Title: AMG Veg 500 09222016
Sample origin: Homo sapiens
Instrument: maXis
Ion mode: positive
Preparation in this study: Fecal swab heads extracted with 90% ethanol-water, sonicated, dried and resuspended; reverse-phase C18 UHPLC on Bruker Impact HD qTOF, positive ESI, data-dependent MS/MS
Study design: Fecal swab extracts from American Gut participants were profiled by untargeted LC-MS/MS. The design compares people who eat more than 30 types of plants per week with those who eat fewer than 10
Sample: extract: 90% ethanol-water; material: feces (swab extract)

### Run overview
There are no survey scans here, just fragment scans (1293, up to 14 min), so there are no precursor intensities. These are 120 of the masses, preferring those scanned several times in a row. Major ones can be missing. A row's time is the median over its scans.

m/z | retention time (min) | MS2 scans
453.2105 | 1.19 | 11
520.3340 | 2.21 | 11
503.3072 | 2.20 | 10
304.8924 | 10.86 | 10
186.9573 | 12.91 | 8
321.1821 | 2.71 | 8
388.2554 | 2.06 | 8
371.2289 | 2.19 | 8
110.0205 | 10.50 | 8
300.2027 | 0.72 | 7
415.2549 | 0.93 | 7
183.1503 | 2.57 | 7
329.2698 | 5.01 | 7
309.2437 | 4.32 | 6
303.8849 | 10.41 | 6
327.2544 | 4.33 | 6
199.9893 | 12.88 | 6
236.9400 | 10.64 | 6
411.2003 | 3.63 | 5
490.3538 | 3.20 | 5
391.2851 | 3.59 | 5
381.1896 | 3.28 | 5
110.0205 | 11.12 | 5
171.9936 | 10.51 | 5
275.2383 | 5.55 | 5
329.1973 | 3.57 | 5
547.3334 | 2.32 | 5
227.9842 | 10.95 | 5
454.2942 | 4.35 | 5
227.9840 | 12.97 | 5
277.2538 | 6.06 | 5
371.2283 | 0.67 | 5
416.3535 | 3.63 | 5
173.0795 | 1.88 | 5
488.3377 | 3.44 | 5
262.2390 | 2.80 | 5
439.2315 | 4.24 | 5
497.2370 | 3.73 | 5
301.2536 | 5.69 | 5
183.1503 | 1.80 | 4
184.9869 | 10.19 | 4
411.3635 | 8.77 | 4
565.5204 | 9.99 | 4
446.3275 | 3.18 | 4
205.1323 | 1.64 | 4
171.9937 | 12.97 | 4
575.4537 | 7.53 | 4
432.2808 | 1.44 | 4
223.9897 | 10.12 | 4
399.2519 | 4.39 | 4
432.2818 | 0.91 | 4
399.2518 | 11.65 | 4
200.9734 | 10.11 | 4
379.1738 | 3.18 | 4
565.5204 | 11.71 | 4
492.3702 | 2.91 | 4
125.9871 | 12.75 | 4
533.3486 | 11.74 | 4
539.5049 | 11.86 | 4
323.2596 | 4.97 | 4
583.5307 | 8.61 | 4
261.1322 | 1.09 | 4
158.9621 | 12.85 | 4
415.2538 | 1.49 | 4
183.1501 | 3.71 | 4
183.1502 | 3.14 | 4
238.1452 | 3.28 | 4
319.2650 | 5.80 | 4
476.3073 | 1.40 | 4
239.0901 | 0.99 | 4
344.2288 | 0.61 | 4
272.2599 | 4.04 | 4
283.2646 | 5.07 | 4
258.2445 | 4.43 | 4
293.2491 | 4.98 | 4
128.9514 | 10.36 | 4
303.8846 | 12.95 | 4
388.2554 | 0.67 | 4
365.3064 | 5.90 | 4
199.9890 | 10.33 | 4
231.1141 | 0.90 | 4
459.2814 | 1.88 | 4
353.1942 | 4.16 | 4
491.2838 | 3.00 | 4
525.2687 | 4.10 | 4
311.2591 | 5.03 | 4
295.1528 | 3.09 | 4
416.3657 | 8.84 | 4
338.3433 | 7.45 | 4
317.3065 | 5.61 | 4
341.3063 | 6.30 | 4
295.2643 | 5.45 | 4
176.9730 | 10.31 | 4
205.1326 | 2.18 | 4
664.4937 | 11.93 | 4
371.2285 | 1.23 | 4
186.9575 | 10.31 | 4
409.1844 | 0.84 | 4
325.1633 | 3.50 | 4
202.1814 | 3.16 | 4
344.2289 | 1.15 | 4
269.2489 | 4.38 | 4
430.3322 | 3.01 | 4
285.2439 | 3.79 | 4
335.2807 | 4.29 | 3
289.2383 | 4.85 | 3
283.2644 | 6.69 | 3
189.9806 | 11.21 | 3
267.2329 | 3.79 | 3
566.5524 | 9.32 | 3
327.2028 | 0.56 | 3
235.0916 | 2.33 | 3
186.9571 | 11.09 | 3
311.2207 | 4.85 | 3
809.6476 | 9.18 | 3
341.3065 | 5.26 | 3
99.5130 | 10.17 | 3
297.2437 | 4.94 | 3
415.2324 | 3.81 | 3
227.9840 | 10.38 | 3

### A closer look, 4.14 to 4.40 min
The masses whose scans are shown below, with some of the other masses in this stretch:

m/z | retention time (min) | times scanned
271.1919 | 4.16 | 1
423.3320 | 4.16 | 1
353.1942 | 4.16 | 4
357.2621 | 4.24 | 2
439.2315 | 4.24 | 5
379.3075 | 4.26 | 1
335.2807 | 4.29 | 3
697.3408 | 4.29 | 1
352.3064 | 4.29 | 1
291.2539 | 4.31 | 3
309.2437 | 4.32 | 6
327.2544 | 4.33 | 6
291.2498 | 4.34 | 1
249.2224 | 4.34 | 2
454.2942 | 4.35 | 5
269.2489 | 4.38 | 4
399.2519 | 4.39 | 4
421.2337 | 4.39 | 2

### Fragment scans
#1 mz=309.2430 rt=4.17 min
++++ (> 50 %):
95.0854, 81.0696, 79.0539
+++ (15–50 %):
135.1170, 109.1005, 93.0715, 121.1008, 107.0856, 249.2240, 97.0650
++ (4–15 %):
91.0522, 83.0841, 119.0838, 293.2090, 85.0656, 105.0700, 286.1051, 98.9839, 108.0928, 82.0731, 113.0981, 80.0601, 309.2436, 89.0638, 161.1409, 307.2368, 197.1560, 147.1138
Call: Ion formula C19H33O3+; adduct and structure open.
Annotated peaks:
- 135.1170 C10H15+
- 121.1008 C9H13+
- 109.1005 C8H13+
- 107.0856 C8H11+
- 105.0700 C8H9+
- 97.0650 C6H9O+
- 95.0854 C7H11+
- 85.0656 C5H9O+
- 81.0696 C6H9+
- 79.0539 C6H7+
Structure candidates for C19H34O4 [M+H-H2O]+, most likely first:
- Avocadyne Acetate, C#CCCCCCCCCCCCC(O)CC(O)COC(C)=O 0.11
- other 0.89

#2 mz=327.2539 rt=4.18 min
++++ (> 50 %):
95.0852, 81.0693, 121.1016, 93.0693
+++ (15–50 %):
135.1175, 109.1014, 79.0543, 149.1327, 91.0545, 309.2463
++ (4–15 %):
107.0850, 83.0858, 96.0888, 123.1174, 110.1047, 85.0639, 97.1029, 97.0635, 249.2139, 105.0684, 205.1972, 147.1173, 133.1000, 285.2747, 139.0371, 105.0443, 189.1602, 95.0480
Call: Likely formula C19H34O4 ([M+H]+, ion C19H35O4+). Class: Fatty Acyls.
Annotated peaks:
- 149.1327 C11H17+
- 147.1173 C11H15+
- 135.1175 C10H15+
- 123.1174 C9H15+
- 121.1016 C9H13+
- 109.1014 C8H13+
- 107.0850 C8H11+
- 95.0852 C7H11+
- 93.0693 C7H9+
- 91.0545 C7H7+
- 83.0858 C6H11+
- 81.0693 C6H9+
- 79.0543 C6H7+

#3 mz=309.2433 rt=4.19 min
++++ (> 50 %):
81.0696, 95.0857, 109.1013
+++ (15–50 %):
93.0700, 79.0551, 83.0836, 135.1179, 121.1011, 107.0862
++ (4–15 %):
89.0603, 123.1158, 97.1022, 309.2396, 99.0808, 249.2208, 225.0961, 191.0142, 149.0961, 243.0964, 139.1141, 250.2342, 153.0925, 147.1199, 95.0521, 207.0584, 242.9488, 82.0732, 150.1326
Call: Elutes with scan 2, and the two masses fit one molecule, C19H34O4, as [M+H]+ there and [M+H-H2O]+ here. The ion is then C19H33O3+.
Annotated peaks:
- 249.2208 C17H29O+ loss of C2H4O2
- 135.1179 C10H15+
- 121.1011 C9H13+
- 109.1013 C8H13+
- 107.0862 C8H11+
- 99.0808 C6H11O+
- 97.1022 C7H13+
- 95.0857 C7H11+
- 93.0700 C7H9+
- 81.0696 C6H9+
- 79.0551 C6H7+

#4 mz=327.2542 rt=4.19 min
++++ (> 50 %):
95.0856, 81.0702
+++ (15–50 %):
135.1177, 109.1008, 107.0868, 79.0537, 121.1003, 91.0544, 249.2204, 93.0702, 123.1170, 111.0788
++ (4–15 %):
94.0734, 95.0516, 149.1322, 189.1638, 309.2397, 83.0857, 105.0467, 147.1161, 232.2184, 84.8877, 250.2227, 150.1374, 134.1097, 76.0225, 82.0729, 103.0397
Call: Likely formula C19H34O4 ([M+H]+, ion C19H35O4+).
Annotated peaks:
- 149.1322 C11H17+
- 135.1177 C10H15+
- 123.1170 C9H15+
- 109.1008 C8H13+
- 103.0397 C4H7O3+
- 95.0856 C7H11+
- 93.0702 C7H9+
- 91.0544 C7H7+
- 83.0857 C6H11+
- 81.0702 C6H9+
- 79.0537 C6H7+

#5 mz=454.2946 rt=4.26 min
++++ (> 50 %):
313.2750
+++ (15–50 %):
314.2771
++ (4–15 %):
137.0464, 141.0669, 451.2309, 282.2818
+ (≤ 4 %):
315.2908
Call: lysophosphatidylethanolamine; LPE 16:0; C21H44NO7P; [M+H]+. Branching and the place of the chain on the backbone are not determined.
Annotated peaks:
- 313.2750 C19H37O3+
- 141.0669 C4H14O3P+

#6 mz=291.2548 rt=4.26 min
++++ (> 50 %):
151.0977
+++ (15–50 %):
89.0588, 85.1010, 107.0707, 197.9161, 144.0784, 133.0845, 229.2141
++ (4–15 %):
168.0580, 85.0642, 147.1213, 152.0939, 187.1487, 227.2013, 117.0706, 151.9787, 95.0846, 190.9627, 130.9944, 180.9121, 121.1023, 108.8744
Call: Ion formula C16H35O4+; adduct and structure open. This scan alone may not settle the call.

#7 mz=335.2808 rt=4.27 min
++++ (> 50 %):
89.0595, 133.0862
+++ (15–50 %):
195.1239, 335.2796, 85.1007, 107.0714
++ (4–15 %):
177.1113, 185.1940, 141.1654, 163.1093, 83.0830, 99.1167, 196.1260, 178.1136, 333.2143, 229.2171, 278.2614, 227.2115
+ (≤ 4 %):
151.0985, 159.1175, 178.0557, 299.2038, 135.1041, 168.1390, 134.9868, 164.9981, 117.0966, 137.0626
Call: Tentatively 2-[2-[2-(2-decoxyethoxy)ethoxy]ethoxy]ethanol, CCCCCCCCCCOCCOCCOCCOCCO or a related isomer (C18H38O5, [M+H]+).
Annotated peaks:
- 335.2796 C18H39O5+ (precursor)
- 229.2171 C14H29O2+
- 195.1239 C8H19O5+
- 107.0714 C4H11O3+
- 99.1167 C7H15+
- 85.1007 C6H13+

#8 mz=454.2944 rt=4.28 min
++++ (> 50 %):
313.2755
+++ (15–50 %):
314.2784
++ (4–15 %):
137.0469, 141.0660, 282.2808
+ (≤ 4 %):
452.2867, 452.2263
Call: LPE 16:0, C21H44NO7P, [M+H]+; lysophosphatidylethanolamine by its class-specific fragments.
Annotated peaks:
- 313.2755 C19H37O3+
- 282.2808 C18H36NO+
- 137.0469 C7H7NO2+•

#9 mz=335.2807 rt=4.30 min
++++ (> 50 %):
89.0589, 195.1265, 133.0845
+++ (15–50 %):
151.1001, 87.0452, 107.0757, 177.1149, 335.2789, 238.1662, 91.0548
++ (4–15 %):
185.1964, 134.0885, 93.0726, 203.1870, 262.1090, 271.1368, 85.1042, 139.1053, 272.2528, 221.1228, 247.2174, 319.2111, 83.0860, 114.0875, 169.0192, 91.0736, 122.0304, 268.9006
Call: Ion formula C18H39O5+; adduct and structure open. This scan alone may not settle the call. Much of the strong signal is not assigned to this ion.

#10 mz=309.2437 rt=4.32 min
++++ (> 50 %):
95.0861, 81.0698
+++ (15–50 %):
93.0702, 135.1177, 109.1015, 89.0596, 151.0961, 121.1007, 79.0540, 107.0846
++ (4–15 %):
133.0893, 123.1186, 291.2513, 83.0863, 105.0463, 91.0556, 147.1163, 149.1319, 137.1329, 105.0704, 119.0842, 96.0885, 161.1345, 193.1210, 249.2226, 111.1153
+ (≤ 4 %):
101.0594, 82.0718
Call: Comes out with scan 2, and together they fit one molecule, C19H34O4, as [M+H]+ there and [M+H-H2O]+ here. That would make the ion C19H33O3+.
Annotated peaks:
- 249.2226 C17H29O+ loss of C2H4O2
- 149.1319 C11H17+
- 147.1163 C11H15+
- 137.1329 C10H17+
- 135.1177 C10H15+
- 121.1007 C9H13+
- 109.1015 C8H13+
- 105.0704 C8H9+
- 95.0861 C7H11+
- 93.0702 C7H9+
- 83.0863 C6H11+
- 81.0698 C6H9+
- 79.0540 C6H7+

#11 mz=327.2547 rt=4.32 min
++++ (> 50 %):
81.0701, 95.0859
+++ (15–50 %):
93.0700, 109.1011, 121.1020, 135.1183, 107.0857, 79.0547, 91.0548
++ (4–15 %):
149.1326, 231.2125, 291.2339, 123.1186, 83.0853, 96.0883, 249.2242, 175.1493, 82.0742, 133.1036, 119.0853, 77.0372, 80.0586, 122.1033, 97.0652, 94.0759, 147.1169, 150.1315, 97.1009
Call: Likely formula C19H34O4 ([M+H]+, ion C19H35O4+). Class: Fatty Acyls.
Annotated peaks:
- 175.1493 C13H19+
- 149.1326 C11H17+
- 147.1169 C11H15+
- 121.1020 C9H13+
- 119.0853 C9H11+
- 109.1011 C8H13+
- 107.0857 C8H11+
- 97.1009 C7H13+
- 97.0652 C6H9O+
- 95.0859 C7H11+
- 93.0700 C7H9+
- 91.0548 C7H7+
- 83.0853 C6H11+
- 81.0701 C6H9+
- 79.0547 C6H7+

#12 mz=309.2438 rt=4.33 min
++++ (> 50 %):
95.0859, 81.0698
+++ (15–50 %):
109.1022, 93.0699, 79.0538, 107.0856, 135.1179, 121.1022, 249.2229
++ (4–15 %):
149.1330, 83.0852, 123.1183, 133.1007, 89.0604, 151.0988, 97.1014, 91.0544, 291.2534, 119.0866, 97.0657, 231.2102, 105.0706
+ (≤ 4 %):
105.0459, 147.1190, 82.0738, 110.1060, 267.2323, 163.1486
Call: Elutes with scan 2, and together they fit one molecule, C19H34O4, as [M+H]+ there and [M+H-H2O]+ here. So this ion is probably C19H33O3+.
Annotated peaks:
- 249.2229 C17H29O+ loss of C2H4O2
- 149.1330 C11H17+
- 135.1179 C10H15+
- 133.1007 C10H13+
- 121.1022 C9H13+
- 119.0866 C9H11+
- 109.1022 C8H13+
- 107.0856 C8H11+
- 105.0706 C8H9+
- 97.1014 C7H13+
- 97.0657 C6H9O+
- 95.0859 C7H11+
- 93.0699 C7H9+
- 91.0544 C7H7+
- 83.0852 C6H11+
- 81.0698 C6H9+
- 79.0538 C6H7+

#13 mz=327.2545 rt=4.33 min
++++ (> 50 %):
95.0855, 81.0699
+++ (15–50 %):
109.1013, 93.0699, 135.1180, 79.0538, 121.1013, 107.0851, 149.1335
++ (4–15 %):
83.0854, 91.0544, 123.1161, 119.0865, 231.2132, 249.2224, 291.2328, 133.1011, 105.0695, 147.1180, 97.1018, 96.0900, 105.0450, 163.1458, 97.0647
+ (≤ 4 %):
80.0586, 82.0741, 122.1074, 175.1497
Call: Likely formula C19H34O4 ([M+H]+, ion C19H35O4+). Class: Fatty Acyls.
Annotated peaks:
- 291.2328 C19H31O2+ loss of 2 H2O
- 249.2224 C17H29O+ loss of C2H6O3
- 149.1335 C11H17+
- 147.1180 C11H15+
- 135.1180 C10H15+
- 133.1011 C10H13+
- 121.1013 C9H13+
- 119.0865 C9H11+
- 109.1013 C8H13+
- 107.0851 C8H11+
- 105.0695 C8H9+
- 97.1018 C7H13+
- 97.0647 C6H9O+
- 95.0855 C7H11+
- 93.0699 C7H9+
- 91.0544 C7H7+
- 83.0854 C6H11+
- 81.0699 C6H9+
- 79.0538 C6H7+

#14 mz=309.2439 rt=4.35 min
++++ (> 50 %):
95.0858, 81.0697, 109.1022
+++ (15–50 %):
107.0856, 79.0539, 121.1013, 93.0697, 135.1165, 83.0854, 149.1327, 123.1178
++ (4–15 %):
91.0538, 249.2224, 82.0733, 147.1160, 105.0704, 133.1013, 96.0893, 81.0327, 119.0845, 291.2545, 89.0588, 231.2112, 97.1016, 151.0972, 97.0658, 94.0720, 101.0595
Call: Elutes with scan 2, and together they fit one molecule, C19H34O4, as [M+H]+ there and [M+H-H2O]+ here. The ion is then C19H33O3+.
Annotated peaks:
- 249.2224 C17H29O+ loss of C2H4O2
- 231.2112 C17H27+ loss of C2H6O3
- 149.1327 C11H17+
- 135.1165 C10H15+
- 133.1013 C10H13+
- 123.1178 C9H15+
- 121.1013 C9H13+
- 109.1022 C8H13+
- 107.0856 C8H11+
- 105.0704 C8H9+
- 101.0595 C5H9O2+
- 97.1016 C7H13+
- 97.0658 C6H9O+
- 95.0858 C7H11+
- 93.0697 C7H9+
- 91.0538 C7H7+
- 83.0854 C6H11+
- 81.0697 C6H9+
- 81.0327 C5H5O+
- 79.0539 C6H7+

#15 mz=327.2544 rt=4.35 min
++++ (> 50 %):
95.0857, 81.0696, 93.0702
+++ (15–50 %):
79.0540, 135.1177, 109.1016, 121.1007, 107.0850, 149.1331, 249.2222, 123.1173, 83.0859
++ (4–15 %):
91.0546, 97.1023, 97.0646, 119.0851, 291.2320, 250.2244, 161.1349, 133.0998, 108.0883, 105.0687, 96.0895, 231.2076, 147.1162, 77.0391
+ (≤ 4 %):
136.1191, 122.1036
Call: Likely formula C19H34O4 ([M+H]+, ion C19H35O4+). Class: Fatty Acyls.
Annotated peaks:
- 291.2320 C19H31O2+ loss of 2 H2O
- 249.2222 C17H29O+ loss of C2H6O3
- 149.1331 C11H17+
- 135.1177 C10H15+
- 123.1173 C9H15+
- 121.1007 C9H13+
- 119.0851 C9H11+
- 109.1016 C8H13+
- 107.0850 C8H11+
- 97.1023 C7H13+
- 97.0646 C6H9O+
- 95.0857 C7H11+
- 93.0702 C7H9+
- 91.0546 C7H7+
- 83.0859 C6H11+
- 81.0696 C6H9+
- 79.0540 C6H7+
- 77.0391 C6H5+

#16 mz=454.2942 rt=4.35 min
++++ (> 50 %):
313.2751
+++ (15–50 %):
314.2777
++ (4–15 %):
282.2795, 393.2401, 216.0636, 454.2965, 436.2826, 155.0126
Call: Lipid: LPE 16:0 (C21H44NO7P, [M+H]+). Branching and the place of the chain on the backbone are not determined.
Annotated peaks:
- 454.2965 C21H45NO7P+ (precursor)
- 436.2826 C21H43NO6P+ loss of H2O
- 393.2401 C19H38O6P+ loss of C2H7NO
- 313.2751 C19H37O3+
- 282.2795 C18H36NO+
- 216.0636 C5H15NO6P+

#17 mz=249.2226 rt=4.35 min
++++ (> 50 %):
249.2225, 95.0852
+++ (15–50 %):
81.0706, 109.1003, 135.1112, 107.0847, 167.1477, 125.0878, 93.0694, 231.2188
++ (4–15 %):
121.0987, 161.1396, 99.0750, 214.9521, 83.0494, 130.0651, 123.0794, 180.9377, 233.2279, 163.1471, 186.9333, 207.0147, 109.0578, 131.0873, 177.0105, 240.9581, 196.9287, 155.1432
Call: Ion formula probably C17H29O+.

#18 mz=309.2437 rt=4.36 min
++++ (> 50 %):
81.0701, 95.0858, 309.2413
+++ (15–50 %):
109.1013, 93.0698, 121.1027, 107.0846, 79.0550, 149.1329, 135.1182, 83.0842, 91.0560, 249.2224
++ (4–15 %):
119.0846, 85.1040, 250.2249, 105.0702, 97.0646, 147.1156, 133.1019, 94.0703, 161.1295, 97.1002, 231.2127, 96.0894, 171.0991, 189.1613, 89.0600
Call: Comes out with scan 2, and the two masses fit one molecule, C19H34O4, as [M+H]+ there and [M+H-H2O]+ here. Going by this scan only: Precursor loses C2H4O2 to 249.2224. Ranked ion formulas (unconfirmed): C19H33O3+ 0.61. If C19H33O3+: peaks explained: 249.2224 C17H29O+, 149.1329 C11H17+, 135.1182 C10H15+, 133.1019 C10H13+, 109.1013 C8H13+, 105.0702 C8H9+, 97.0646 C6H9O+, 95.0858 C7H11+, 93.0698 C7H9+, 81.0701 C6H9+, 79.0550 C6H7+. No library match.

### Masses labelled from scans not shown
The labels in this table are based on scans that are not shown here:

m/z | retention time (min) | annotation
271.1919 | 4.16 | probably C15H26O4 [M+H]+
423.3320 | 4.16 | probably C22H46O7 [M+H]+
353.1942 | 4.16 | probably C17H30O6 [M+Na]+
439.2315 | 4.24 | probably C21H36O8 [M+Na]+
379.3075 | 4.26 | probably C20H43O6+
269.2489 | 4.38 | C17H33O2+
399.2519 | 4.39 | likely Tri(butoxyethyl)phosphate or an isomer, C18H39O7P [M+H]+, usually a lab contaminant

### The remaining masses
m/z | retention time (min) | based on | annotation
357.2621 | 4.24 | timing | probably [M+Na]+ of the molecule that gives 335.2807 (C18H38O5), usually a lab contaminant
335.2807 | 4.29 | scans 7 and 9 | tentatively 2-[2-[2-(2-decoxyethoxy)ethoxy]ethoxy]ethanol or an isomer, C18H38O5 [M+H]+, usually a lab contaminant
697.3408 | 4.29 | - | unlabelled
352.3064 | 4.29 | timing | probably [M+NH4]+ of the molecule that gives 335.2807 (C18H38O5), usually a lab contaminant
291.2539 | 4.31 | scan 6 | probably C16H35O4+
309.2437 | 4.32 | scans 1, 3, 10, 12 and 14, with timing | probably [M+H-H2O]+ of the molecule that gives 327.2544 (C19H34O4)
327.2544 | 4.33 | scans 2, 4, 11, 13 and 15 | probably C19H34O4 [M+H]+
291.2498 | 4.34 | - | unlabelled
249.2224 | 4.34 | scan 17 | tentatively C17H29O+
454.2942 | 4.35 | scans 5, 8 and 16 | LPE 16:0, C21H44NO7P [M+H]+
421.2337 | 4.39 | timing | probably [M+Na]+ of the molecule that gives 399.2519 (likely Tri(butoxyethyl)phosphate or an isomer), usually a lab contaminant

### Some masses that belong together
- At 4.29 min, 3 masses probably come from one molecule, tentatively 2-[2-[2-(2-decoxyethoxy)ethoxy]ethoxy]ethanol or an isomer (C18H38O5), usually a lab contaminant: 335.2807 [M+H]+, 357.2621 [M+Na]+ and 352.3064 [M+NH4]+.
- At 4.33 min, 2 masses probably come from one molecule, C19H34O4: 327.2544 [M+H]+ and 309.2437 [M+H-H2O]+.
- At 4.39 min, 2 masses probably come from one molecule, likely Tri(butoxyethyl)phosphate or an isomer (C18H39O7P), usually a lab contaminant: 399.2519 [M+H]+ and 421.2337 [M+Na]+.